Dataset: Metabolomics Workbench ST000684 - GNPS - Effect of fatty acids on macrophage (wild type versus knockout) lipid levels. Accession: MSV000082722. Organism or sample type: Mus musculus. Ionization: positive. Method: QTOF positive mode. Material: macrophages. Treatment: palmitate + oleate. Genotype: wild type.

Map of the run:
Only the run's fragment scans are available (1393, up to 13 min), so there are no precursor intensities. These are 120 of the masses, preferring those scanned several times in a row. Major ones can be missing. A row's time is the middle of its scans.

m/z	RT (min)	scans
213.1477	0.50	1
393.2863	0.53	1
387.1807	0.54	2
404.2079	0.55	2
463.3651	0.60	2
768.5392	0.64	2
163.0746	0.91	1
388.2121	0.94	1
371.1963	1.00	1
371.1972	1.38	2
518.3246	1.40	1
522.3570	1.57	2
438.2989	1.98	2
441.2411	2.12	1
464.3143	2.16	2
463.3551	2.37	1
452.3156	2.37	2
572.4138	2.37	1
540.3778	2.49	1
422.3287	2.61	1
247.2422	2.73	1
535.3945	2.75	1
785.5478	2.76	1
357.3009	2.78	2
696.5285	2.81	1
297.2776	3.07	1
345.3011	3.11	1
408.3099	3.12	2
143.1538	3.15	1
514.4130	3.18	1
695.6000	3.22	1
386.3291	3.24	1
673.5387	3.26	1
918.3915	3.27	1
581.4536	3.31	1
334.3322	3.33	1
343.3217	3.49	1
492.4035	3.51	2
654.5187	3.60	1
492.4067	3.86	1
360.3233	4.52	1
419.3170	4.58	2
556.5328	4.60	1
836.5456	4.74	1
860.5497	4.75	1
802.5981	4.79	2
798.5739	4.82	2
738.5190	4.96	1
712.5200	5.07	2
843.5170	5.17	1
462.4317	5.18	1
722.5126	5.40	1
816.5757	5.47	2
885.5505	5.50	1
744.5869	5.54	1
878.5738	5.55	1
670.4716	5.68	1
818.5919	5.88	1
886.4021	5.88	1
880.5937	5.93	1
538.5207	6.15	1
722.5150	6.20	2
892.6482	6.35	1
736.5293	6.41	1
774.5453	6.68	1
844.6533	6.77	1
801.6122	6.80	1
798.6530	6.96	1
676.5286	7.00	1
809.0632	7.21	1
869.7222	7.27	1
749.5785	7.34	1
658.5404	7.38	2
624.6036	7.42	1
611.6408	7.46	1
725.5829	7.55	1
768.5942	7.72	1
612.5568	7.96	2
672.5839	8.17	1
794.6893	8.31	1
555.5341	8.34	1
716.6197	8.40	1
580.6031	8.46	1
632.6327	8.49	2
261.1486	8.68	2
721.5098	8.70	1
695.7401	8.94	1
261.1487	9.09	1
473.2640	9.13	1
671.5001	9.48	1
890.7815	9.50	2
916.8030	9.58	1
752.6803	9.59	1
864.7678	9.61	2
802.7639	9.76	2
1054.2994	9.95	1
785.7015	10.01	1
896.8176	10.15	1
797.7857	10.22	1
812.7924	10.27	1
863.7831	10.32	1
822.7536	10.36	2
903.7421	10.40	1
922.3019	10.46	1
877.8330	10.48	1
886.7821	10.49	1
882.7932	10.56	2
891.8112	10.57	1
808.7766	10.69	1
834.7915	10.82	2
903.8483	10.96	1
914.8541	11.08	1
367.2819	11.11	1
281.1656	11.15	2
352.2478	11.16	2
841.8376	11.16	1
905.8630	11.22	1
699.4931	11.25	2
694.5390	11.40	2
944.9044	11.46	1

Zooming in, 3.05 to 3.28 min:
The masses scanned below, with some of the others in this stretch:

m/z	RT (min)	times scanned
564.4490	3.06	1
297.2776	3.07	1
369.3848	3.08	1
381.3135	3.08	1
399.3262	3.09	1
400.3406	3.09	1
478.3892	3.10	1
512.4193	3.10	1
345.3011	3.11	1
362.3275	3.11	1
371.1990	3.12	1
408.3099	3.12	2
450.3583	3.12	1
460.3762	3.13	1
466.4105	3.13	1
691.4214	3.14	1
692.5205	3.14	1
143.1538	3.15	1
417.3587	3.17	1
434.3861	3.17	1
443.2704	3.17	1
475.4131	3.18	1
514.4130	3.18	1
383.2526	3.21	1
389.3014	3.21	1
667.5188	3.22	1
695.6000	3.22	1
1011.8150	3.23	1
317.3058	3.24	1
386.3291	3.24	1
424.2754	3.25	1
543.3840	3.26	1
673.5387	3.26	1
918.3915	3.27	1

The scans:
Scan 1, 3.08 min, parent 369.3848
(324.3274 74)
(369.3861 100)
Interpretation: Ion C23H49N2O+, likely [M+H]+ of C23H48N2O; structure open. This scan alone may not settle the call. (p = 0.71).
Ranked candidates for C23H48N2O [M+H]+: Stearamidopropyl dimethylamine, CCCCCCCCCCCCCCCCCC(=O)NCCCN(C)C, p=0.35; N-[3-(dimethylamino)propyl]-16-methylheptadecanamide, CC(C)CCCCCCCCCCCCCCC(=O)NCCCN(C)C, p=0.21; N-[1-(dimethylamino)propan-2-yl]octadecanamide, CCCCCCCCCCCCCCCCCC(=O)NC(C)CN(C)C, p=0.06; none of these, p=0.38
Fragment ions: 369.3861 C23H49N2O+ precursor; 324.3274 C21H42NO+ (loss of C2H7N)

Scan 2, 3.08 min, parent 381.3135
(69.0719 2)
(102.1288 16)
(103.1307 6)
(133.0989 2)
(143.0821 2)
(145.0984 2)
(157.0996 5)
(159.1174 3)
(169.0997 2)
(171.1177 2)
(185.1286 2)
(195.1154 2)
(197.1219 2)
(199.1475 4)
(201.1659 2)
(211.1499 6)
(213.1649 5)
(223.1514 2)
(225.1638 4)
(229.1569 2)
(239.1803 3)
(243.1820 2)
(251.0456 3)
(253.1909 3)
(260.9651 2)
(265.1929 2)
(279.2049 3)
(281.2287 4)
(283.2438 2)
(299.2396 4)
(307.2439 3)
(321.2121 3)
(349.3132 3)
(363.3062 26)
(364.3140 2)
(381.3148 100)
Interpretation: Fragments with one fitting formula: 171.1177 C13H15+, 159.1174 C12H15+. Formula: undetermined. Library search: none.

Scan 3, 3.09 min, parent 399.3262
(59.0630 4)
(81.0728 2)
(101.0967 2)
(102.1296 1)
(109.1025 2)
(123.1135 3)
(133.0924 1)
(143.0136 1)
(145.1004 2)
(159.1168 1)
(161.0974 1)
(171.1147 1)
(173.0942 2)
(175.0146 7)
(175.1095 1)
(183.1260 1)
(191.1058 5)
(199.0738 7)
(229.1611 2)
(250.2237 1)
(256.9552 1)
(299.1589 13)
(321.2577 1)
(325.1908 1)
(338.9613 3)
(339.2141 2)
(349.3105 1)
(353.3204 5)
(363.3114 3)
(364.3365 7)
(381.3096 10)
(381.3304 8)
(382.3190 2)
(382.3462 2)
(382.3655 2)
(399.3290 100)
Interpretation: Neutral losses: CH2O2 to 353.3204. Fragments with one fitting formula: 159.1168 C12H15+, 101.0967 C6H13O+. Formula: undetermined. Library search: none.

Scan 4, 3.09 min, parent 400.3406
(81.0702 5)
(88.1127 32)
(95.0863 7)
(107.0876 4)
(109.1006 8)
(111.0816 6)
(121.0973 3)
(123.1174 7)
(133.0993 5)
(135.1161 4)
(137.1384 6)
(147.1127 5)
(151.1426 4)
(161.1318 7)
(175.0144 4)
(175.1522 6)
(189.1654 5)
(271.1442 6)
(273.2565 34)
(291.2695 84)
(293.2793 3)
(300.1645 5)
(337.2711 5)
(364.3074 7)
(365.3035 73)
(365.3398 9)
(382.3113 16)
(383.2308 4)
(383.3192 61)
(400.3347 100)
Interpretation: Neutral losses: H2O + NH3 to 365.3035. Fragments with one fitting formula: 161.1318 C12H17+, 147.1127 C6H15N2O2+, 135.1161 C10H15+, 123.1174 C9H15+, 109.1006 C8H13+, 95.0863 C7H11+, 88.1127 C5H14N+, 81.0702 C6H9+. Formula: undetermined. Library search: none.

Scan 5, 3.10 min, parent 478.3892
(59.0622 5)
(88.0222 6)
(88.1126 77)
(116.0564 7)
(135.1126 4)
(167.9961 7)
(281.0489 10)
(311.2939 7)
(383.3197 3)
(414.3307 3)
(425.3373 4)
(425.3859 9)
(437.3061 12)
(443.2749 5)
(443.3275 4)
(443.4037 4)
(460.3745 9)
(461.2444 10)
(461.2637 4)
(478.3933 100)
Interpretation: Fragments with one fitting formula: 135.1126 C5H15N2O2+, 88.1126 C5H14N+. Tentative formulas, best first: C29H52NO4+, score 0.21. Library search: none.

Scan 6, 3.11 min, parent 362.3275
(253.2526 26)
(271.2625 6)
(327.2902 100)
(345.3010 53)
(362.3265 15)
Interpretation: Probably MG 17:0, C20H40O4, as [M+NH4]+. (p = 0.83).
Fragment ions: 362.3265 C20H44NO4+ precursor; 345.3010 C20H41O4+ (loss of NH3); 327.2902 C20H39O3+ (loss of H2O + NH3); 271.2625 C17H35O2+ (loss of C3H9NO2); 253.2526 C17H33O+

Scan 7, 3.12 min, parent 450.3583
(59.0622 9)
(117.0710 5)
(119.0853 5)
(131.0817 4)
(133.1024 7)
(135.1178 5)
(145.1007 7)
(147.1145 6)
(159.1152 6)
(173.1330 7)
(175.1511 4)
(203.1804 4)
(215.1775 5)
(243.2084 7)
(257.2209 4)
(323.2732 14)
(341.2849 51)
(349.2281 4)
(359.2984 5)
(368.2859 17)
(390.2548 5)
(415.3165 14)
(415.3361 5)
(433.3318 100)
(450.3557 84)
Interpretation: Tentative composition C27H48NO4+. Another ion of the same compound would help confirm this. (p = 0.89).
Fragment ions: 450.3557 C27H48NO4+ precursor; 433.3318 C27H45O4+ (loss of NH3); 341.2849 C24H37O+; 323.2732 C24H35+; 203.1804 C15H23+; 173.1330 C13H17+; 145.1007 C11H13+; 135.1178 C10H15+; 119.0853 C9H11+

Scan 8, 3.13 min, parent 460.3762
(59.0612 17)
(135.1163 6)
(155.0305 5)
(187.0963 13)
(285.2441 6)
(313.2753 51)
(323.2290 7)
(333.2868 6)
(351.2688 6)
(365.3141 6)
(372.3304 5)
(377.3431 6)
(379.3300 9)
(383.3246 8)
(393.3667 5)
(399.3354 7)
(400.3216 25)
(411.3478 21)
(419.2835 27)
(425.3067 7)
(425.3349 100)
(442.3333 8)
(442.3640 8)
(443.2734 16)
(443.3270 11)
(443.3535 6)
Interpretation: Tentative formulas, best first: C24H50N3O5+, score 0.75. Top candidate: [M+H]+ of C24H49N3O5. Under C24H50N3O5+: assigned product ions: 442.3640 C24H48N3O4+, 425.3349 C24H45N2O4+, 383.3246 C22H43N2O3+, 379.3300 C23H43N2O2+, 365.3141 C22H41N2O2+, 313.2753 C19H37O3+, 285.2441 C17H33O3+, 187.0963 C9H15O4+, 135.1163 C10H15+, 59.0612 C2H7N2+. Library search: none.

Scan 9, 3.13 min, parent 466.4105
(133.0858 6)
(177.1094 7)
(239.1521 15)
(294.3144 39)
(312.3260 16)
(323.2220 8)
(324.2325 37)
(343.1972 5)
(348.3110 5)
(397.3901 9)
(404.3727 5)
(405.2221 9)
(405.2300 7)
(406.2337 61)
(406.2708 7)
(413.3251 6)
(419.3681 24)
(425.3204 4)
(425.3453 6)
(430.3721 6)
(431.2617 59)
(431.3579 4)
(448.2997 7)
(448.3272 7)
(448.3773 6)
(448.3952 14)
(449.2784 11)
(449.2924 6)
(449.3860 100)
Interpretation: Ion formula C25H56NO6+; adduct and structure open. This scan alone may not settle the call.

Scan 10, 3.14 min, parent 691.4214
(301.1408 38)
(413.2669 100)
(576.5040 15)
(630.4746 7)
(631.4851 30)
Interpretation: Tentative composition C40H60NaO8+. This scan alone may not settle the call. (p = 0.79).
Fragment ions: 301.1408 C16H22NaO4+

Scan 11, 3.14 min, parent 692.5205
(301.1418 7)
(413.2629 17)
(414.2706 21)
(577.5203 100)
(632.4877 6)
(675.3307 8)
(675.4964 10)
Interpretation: Tentative composition C37H75NO8P+. (p = 0.82). Class: Glycerophospholipids.
Fragment ions: 675.4964 C37H72O8P+ (loss of NH3)

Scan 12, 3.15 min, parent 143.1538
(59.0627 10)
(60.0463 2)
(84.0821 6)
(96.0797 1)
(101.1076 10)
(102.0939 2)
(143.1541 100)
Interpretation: Ion C8H19N2+, likely [M+H]+ of C8H18N2; structure open.

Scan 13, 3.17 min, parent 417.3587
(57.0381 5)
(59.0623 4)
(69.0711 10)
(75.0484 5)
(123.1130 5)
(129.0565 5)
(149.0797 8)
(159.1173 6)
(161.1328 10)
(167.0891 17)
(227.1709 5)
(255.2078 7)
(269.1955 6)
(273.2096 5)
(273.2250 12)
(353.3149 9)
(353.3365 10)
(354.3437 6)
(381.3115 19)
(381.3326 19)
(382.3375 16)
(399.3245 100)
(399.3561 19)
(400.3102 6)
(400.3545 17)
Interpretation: Fragments with one fitting formula: 161.1328 C12H17+, 159.1173 C12H15+. Tentative formulas, best first: C25H45N4O+, score 0.38. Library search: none.

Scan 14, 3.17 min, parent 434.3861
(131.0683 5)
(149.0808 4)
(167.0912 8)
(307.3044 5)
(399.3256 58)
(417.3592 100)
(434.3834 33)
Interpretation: Neutral losses: NH3 to 417.3592. Formula: undetermined. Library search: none.

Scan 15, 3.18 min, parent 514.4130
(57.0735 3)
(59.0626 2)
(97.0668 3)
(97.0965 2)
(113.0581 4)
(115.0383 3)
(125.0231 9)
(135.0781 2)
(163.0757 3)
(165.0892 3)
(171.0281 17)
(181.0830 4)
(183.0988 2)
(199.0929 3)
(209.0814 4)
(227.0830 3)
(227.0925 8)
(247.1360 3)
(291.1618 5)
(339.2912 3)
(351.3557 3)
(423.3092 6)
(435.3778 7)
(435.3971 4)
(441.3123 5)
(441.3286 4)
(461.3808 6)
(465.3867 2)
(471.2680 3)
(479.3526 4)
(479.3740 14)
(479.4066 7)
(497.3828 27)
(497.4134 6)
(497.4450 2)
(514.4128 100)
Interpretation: Tentative composition C26H58NO8+. The selected precursor is its M+2 isotope peak.

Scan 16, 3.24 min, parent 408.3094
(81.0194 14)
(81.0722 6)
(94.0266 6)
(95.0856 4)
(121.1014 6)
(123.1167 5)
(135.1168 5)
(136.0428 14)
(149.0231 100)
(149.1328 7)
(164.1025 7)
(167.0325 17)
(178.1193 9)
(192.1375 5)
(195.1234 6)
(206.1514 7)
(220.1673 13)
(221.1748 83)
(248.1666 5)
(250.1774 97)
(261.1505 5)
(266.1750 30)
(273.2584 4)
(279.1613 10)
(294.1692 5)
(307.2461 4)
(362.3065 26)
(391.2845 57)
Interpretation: Fragments with one fitting formula: 149.1328 C11H17+, 121.1014 C9H13+. Formula: undetermined. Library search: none.

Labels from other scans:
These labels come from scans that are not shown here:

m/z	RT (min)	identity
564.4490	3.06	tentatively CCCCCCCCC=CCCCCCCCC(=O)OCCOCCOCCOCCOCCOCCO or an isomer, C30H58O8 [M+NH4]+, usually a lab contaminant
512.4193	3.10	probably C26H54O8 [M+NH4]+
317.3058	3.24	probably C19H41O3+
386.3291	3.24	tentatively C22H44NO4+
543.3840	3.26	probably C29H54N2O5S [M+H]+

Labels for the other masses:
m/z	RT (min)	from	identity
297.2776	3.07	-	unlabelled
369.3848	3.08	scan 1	probably C23H48N2O [M+H]+
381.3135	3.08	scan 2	unlabelled
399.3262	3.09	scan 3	unlabelled
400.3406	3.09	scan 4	unlabelled
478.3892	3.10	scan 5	unlabelled
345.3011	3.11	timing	probably [M+H]+ of the molecule that gives 362.3275 (likely MG 17:0)
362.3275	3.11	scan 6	likely MG 17:0, C20H40O4 [M+NH4]+
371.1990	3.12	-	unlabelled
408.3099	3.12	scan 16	unlabelled
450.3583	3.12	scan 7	tentatively C27H48NO4+
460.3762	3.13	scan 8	unlabelled
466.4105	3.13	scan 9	probably C25H56NO6+
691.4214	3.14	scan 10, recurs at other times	tentatively C40H60NaO8+ (perhaps background, or a peak's tail)
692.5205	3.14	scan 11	tentatively C37H75NO8P+
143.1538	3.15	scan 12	probably C8H18N2 [M+H]+
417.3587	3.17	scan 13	unlabelled
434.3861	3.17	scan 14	unlabelled
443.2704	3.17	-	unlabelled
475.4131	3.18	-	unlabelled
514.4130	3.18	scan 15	perhaps an isotope peak of C26H58NO8+
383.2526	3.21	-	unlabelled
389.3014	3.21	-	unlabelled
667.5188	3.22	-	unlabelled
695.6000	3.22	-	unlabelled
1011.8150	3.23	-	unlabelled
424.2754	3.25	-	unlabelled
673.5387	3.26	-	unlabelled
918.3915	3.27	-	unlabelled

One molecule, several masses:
- At 3.11 min, 2 masses probably come from one molecule, likely MG 17:0 (C20H40O4): 362.3275 [M+NH4]+ and 345.3011 [M+H]+.